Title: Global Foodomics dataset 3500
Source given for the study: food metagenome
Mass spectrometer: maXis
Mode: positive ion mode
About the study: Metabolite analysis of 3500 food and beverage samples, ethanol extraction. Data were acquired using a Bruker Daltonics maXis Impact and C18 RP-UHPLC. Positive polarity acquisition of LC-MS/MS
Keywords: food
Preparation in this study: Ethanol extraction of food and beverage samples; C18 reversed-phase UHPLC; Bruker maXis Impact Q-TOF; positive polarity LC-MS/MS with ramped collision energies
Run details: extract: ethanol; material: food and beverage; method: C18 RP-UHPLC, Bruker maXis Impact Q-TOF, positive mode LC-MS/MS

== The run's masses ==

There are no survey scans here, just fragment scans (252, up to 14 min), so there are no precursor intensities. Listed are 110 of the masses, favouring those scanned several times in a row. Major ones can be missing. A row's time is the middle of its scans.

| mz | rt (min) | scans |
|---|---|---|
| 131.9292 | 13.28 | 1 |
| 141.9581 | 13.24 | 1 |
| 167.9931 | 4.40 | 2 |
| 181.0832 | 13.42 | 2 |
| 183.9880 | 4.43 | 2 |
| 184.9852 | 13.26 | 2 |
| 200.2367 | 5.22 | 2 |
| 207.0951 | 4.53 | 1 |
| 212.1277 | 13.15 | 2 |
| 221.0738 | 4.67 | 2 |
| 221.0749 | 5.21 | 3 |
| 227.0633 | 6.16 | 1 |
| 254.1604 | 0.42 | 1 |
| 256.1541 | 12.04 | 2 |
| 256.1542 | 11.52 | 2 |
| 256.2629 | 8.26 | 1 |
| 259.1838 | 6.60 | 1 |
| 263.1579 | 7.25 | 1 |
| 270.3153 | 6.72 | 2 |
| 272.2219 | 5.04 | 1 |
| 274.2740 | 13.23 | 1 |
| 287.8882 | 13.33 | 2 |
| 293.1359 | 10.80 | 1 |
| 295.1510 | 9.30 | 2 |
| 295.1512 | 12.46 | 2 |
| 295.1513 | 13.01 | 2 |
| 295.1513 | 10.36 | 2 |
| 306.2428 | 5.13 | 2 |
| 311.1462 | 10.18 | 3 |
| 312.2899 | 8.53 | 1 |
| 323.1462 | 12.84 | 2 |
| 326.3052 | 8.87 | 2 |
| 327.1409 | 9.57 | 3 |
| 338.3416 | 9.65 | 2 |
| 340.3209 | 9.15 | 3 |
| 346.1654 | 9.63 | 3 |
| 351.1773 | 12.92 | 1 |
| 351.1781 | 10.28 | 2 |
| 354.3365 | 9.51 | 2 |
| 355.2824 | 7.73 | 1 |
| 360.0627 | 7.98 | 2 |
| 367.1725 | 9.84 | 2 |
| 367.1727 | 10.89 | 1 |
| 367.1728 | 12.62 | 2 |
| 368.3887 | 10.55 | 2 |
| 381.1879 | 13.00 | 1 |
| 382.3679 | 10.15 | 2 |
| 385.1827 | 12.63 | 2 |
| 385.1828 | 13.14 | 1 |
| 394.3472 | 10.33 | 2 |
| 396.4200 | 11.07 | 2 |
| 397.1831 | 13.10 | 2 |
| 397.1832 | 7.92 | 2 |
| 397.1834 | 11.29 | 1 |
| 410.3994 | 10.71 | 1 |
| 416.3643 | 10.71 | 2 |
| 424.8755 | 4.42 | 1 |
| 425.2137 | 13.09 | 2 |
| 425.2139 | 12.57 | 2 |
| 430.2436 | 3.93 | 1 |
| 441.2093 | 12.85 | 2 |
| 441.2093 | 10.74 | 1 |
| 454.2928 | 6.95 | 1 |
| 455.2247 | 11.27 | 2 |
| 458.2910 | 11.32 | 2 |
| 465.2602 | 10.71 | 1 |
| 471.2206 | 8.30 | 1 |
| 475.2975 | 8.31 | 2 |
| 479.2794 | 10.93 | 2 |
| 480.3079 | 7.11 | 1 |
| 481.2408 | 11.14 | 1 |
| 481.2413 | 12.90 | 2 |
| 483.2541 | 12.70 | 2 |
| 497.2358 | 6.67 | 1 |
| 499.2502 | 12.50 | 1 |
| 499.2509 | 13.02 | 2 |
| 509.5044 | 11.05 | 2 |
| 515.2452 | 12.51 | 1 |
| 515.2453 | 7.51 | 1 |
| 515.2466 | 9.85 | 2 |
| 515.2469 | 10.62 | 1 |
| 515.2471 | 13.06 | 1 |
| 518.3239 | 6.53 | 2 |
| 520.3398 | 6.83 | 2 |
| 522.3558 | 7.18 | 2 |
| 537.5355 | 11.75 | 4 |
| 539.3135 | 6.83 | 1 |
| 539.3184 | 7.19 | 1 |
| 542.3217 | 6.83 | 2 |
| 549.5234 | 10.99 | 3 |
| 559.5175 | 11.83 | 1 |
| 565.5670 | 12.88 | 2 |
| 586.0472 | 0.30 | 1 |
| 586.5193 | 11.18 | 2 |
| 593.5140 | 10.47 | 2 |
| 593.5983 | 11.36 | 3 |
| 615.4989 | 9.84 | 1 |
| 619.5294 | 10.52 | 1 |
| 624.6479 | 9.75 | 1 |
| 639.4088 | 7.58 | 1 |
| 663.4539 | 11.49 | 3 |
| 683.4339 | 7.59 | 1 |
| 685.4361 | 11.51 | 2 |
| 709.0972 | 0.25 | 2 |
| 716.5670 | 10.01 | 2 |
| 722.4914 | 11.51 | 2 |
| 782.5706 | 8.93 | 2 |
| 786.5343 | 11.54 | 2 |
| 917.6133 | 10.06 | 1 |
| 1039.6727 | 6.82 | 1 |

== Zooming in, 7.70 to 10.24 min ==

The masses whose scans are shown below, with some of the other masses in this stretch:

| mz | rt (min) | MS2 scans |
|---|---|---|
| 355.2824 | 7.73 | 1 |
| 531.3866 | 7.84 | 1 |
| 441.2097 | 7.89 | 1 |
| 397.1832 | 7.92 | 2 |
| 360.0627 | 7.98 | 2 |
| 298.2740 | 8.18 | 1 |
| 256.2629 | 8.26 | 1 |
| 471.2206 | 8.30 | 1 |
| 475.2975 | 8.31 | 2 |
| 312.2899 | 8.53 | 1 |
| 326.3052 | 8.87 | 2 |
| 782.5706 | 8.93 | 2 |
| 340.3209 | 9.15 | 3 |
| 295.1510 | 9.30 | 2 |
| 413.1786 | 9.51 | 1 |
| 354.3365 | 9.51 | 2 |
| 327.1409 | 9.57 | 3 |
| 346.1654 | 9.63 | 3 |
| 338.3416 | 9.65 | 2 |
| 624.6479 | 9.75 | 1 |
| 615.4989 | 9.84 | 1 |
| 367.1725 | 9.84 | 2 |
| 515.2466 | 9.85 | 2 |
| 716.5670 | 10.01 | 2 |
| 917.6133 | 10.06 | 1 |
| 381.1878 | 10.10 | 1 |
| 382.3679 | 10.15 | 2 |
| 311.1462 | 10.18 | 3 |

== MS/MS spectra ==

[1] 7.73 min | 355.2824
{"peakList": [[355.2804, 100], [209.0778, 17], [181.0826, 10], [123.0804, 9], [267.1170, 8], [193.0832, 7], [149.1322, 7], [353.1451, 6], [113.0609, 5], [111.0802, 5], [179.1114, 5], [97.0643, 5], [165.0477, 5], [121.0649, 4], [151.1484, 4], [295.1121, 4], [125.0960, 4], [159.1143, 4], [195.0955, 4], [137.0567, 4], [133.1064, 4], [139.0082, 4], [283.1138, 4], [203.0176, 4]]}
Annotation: By mass alone: 151.1484 C11H19+, 149.1322 C11H17+, 125.0960 C8H13O+, 121.0649 C8H9O+. Formula: undetermined. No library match.

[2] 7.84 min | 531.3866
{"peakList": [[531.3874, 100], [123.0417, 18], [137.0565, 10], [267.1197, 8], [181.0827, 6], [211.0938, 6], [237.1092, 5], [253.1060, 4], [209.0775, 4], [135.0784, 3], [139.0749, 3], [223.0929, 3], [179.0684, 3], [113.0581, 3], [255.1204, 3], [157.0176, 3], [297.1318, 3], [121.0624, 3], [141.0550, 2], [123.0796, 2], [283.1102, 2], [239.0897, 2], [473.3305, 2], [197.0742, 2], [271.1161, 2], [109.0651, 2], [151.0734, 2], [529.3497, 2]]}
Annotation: By mass alone: 141.0550 C7H9O3+, 109.0651 C7H9O+. Formula candidates: C27H56NaO8+, score 0.12. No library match.

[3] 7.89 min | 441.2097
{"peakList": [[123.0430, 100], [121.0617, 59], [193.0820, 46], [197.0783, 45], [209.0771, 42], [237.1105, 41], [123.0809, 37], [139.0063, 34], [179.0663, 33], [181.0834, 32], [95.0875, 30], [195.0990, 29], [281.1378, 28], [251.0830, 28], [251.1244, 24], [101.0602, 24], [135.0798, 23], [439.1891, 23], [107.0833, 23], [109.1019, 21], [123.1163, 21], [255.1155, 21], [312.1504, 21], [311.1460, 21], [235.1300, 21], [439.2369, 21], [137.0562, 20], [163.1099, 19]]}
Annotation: By mass alone: 123.1163 C9H15+, 101.0602 C5H9O2+. Formula: undetermined. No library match.

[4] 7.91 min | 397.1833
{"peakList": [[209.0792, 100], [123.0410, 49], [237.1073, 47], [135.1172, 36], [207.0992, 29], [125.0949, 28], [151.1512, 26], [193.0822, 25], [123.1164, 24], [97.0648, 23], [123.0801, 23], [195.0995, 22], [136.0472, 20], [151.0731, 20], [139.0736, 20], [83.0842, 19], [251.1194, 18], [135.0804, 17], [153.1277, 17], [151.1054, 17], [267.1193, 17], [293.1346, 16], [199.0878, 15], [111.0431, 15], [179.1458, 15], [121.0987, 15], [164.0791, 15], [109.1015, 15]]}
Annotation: Tentative composition C18H30NaO8+.

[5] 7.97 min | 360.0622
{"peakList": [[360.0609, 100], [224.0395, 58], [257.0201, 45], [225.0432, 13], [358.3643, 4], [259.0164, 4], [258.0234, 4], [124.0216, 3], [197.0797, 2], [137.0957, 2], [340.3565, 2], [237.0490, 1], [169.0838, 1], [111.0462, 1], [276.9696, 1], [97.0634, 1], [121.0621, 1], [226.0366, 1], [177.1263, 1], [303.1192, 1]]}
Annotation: Tentative composition C20H14N3S2+.

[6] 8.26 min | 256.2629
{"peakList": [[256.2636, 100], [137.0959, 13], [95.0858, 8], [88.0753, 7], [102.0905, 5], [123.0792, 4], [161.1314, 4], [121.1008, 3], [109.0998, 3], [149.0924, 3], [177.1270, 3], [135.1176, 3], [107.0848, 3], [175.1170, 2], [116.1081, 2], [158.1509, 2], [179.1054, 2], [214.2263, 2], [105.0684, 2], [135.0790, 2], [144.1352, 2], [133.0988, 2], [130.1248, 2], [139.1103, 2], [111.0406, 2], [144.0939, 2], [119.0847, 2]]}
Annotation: Ion formula C16H34NO+; adduct and structure open. This scan alone may not settle the call.

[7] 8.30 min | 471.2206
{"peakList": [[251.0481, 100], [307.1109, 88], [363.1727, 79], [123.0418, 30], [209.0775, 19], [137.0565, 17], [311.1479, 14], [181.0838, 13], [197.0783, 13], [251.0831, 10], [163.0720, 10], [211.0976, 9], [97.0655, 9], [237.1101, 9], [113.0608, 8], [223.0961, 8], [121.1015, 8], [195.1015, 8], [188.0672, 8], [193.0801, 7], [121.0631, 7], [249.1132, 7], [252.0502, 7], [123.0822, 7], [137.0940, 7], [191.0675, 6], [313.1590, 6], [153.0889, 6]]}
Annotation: By mass alone: 121.1015 C9H13+, 97.0655 C6H9O+. Formula: undetermined. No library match.

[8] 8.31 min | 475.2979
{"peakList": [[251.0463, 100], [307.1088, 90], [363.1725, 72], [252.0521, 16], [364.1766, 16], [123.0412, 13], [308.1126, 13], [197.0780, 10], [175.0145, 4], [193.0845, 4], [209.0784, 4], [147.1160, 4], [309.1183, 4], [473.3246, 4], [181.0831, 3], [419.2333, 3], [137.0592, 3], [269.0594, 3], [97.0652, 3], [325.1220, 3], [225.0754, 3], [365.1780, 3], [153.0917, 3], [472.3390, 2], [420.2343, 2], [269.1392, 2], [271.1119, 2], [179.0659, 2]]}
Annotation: C28H44O4P+; most likely C28H43O4P as [M+H]+. No structure assigned. Class: Organic phosphoric acids and derivatives.

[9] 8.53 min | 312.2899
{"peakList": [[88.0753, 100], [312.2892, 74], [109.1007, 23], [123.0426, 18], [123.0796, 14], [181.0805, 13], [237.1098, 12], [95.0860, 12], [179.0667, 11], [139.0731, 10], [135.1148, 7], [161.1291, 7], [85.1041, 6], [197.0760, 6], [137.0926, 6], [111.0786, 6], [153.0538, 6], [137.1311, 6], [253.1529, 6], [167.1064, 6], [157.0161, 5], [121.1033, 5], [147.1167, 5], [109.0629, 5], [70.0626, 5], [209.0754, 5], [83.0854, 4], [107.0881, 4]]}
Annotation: Ion formula C19H38NO2+; adduct and structure open. This scan alone may not settle the call.

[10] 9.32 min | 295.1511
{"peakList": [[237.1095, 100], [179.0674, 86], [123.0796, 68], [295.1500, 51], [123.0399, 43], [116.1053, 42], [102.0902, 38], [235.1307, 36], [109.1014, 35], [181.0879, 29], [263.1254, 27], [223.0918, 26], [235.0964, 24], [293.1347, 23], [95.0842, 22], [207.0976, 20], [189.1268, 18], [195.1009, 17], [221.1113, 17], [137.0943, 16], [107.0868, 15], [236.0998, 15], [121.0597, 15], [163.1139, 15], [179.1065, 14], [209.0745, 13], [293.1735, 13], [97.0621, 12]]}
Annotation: Tentative composition C14H24NaO5+. This scan alone may not settle the call.
Candidates for C14H24O5 [M+Na]+, with the chance of each:
  1,2-bis[(4S)-2,2-dimethyl-1,3-dioxolan-4-yl]but-3-en-2-ol, C=CC(O)(CC1COC(C)(C)O1)C1COC(C)(C)O1: 0.10
  not listed: 0.90

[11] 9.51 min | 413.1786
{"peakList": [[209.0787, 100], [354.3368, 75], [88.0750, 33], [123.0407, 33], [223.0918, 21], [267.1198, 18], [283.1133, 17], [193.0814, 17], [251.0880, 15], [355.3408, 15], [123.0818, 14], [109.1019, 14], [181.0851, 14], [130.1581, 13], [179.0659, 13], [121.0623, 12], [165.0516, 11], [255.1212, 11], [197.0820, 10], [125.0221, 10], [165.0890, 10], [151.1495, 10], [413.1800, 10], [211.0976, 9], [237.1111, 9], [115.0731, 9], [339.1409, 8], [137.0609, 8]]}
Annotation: Neutral losses: C6H10O4 to 267.1198. By mass alone: 130.1581 C8H20N+, 88.0750 C4H10NO+. Formula: undetermined. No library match.

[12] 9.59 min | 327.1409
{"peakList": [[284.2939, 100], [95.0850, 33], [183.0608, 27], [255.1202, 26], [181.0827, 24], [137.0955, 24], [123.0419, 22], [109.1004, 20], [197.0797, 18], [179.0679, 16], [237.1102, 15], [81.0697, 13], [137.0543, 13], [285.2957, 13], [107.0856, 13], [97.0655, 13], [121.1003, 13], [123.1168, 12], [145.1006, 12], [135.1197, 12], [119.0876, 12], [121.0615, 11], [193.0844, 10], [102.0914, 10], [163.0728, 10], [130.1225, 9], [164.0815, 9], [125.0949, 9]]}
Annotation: Neutral losses: C6H10O4 to 181.0827. Tentative composition C14H24NaO7+. The call may need more than this one scan.

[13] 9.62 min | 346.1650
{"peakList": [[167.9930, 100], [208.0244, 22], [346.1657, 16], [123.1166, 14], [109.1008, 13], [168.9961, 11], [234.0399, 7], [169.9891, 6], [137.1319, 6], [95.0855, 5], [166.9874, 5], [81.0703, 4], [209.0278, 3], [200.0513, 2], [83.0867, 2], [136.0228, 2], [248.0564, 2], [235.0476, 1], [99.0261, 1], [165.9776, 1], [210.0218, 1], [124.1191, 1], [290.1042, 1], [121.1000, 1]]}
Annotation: Tentative composition C19H24NO5+. The call may need more than this one scan.

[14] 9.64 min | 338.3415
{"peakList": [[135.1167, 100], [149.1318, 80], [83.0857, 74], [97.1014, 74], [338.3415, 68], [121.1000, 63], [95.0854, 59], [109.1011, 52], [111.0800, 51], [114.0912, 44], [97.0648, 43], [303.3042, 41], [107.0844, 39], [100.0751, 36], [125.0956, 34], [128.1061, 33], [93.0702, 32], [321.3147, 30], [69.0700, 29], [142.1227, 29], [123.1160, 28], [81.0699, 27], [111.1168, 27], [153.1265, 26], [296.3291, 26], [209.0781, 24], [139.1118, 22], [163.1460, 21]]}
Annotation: Neutral losses: NH3 to 321.3147, H2O + NH3 to 303.3042, C2H2O to 296.3291. C22H44NO+; most likely C22H43NO as [M+H]+. No structure assigned. Class: Fatty Acyls.

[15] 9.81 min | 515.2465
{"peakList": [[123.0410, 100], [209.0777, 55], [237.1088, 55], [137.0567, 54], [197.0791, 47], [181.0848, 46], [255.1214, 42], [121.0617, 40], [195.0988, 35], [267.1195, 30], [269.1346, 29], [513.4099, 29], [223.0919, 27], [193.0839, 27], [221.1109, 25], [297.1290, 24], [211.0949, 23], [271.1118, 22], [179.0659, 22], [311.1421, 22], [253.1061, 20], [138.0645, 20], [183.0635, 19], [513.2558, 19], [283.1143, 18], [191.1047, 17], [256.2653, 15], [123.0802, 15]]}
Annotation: Tentative composition C23H40NaO11+. This scan alone may not settle the call.

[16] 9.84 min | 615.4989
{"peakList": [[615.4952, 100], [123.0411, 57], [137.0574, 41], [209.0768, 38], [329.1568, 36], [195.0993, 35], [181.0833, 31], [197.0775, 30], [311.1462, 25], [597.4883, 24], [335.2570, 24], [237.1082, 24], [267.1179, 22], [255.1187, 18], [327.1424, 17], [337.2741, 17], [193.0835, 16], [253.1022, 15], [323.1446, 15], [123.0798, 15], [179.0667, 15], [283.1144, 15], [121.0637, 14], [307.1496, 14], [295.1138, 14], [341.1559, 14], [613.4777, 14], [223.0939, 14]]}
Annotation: Neutral losses: H2O to 597.4883. Ion formula C39H67O5+; adduct and structure open. This scan alone may not settle the call.

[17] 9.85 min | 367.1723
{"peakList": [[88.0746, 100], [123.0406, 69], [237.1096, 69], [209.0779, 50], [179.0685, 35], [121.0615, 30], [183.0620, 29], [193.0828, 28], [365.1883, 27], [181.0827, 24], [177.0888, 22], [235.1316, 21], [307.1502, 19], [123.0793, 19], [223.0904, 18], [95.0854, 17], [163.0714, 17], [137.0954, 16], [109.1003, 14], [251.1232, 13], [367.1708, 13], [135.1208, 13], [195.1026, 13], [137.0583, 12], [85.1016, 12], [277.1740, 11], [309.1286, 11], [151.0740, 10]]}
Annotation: Neutral losses: C2H4O2 to 307.1502. Tentative composition C17H28NaO7+. The call may need more than this one scan.

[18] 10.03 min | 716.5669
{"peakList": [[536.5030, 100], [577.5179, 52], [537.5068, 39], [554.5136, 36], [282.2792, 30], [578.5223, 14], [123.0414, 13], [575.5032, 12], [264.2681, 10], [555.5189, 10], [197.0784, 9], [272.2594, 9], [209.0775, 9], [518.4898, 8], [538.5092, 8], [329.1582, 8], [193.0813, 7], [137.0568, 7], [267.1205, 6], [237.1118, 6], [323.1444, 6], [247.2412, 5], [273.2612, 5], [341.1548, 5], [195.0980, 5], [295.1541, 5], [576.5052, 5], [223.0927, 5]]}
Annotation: Neutral losses: C6H10O5 to 554.5136, C6H12O6 to 536.5030. Fragment formulas: 577.5179 C37H69O4+, 575.5032 C37H67O4+, 554.5136 C34H68NO4+, 536.5030 C34H66NO3+, 282.2792 C18H36NO+, 264.2681 C18H34N+. A weak lead: HexCer 34:1;O3, C40H77NO9, [M+H]+.

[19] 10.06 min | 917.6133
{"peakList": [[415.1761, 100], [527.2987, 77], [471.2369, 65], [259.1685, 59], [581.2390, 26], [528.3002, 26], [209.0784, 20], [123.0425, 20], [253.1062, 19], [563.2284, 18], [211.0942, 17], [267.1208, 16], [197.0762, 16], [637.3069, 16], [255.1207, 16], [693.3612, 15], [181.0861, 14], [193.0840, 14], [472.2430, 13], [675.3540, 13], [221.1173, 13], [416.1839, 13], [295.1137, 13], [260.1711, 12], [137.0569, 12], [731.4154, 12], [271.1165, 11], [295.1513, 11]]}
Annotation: Tentatively CC(C)(C)c1cc(CCC(=O)OCC(CO)(COC(=O)CCc2cc(C(C)(C)C)c(O)c(C(C)(C)C)c2)COC(=O)CCc2cc(C(C)(C)C)c(O)c(C(C)(C)C)c2)cc(C(C)(C)C)c1O (C56H84O10, [M+H]+). This scan alone may not settle the call.
Candidates for C56H84O10 [M+H]+, with the chance of each:
  CC(C)(C)c1cc(CCC(=O)OCC(CO)(COC(=O)CCc2cc(C(C)(C)C)c(O)c(C(C)(C)C)c2)COC(=O)CCc2cc(C(C)(C)C)c(O)c(C(C)(C)C)c2)cc(C(C)(C)C)c1O: 0.68
  not listed: 0.32

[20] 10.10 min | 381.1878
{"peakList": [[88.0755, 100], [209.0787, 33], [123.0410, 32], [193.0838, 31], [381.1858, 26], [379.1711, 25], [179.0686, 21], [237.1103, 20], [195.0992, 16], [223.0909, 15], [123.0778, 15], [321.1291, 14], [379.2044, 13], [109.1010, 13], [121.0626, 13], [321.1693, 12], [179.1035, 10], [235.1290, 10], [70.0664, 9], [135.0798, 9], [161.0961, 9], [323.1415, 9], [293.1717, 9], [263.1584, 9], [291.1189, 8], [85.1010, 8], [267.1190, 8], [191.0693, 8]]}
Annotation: Neutral losses: C6H10O4 to 235.1290. Tentative composition C18H30NaO7+. The call may need more than this one scan.

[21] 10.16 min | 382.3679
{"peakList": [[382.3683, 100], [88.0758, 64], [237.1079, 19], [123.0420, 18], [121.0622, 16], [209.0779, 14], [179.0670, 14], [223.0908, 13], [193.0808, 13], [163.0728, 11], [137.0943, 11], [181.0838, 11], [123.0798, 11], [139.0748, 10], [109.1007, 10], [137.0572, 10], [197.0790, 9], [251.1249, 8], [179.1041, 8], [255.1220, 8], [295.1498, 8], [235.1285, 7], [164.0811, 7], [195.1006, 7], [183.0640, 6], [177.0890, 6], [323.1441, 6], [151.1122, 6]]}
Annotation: Tentative composition C24H48NO2+. This scan alone may not settle the call.

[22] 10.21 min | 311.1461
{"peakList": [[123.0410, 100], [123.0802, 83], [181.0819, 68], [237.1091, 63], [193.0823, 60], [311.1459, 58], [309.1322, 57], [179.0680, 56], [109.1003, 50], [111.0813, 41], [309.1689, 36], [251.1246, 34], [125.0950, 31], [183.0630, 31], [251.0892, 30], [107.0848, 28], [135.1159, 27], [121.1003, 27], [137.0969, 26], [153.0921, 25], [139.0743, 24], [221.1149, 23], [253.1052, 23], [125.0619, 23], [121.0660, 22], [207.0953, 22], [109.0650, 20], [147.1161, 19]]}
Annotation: Neutral losses: C2H4O2 to 251.1246. C14H24NaO6+; most likely C14H24O6 as [M+Na]+. No structure assigned. This scan alone may not settle the call.

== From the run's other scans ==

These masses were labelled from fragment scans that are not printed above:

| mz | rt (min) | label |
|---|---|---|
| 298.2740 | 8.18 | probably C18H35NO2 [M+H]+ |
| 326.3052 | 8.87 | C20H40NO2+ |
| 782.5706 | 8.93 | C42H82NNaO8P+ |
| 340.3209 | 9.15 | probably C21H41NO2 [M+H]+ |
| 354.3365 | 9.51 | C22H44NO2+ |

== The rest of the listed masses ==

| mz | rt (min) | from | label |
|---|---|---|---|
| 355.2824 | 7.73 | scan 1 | no label |
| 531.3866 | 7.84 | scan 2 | no label |
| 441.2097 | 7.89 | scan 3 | no label |
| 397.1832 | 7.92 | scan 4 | tentatively C18H30NaO8+ |
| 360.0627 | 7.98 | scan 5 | tentatively C20H14N3S2+ |
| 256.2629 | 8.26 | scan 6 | probably C16H34NO+ |
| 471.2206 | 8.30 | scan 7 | no label |
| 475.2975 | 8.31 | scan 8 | probably C28H43O4P [M+H]+ |
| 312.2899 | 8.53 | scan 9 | probably C19H38NO2+ |
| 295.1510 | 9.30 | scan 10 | tentatively C14H24NaO5+ |
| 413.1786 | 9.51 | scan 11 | no label |
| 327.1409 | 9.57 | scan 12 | tentatively C14H24NaO7+ |
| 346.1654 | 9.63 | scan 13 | tentatively C19H24NO5+ |
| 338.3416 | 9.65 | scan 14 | probably C22H43NO [M+H]+ |
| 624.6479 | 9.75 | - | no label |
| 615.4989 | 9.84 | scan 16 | probably C39H67O5+ |
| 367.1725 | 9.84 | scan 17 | tentatively C17H28NaO7+ |
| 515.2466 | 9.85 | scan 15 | tentatively C23H40NaO11+ |
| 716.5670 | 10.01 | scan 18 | tentatively HexCer 34:1;O3, C40H77NO9 [M+H]+ |
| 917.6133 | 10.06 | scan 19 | tentatively CC(C)(C)c1cc(CCC(=O)OCC(CO)(COC(=O)CCc2cc(C(C)(C)C)c(O)c(C(C)(C)C)c2)COC(=O)CCc2cc(C(C)(C)C)c(O)c(C(C)(C)C)c2)cc(C(C)(C)C)c1O, C56H84O10 [M+H]+, usually a lab contaminant |
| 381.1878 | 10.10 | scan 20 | tentatively C18H30NaO7+ |
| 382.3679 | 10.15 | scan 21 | tentatively C24H48NO2+ |
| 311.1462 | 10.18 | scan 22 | probably C14H24O6 [M+Na]+ |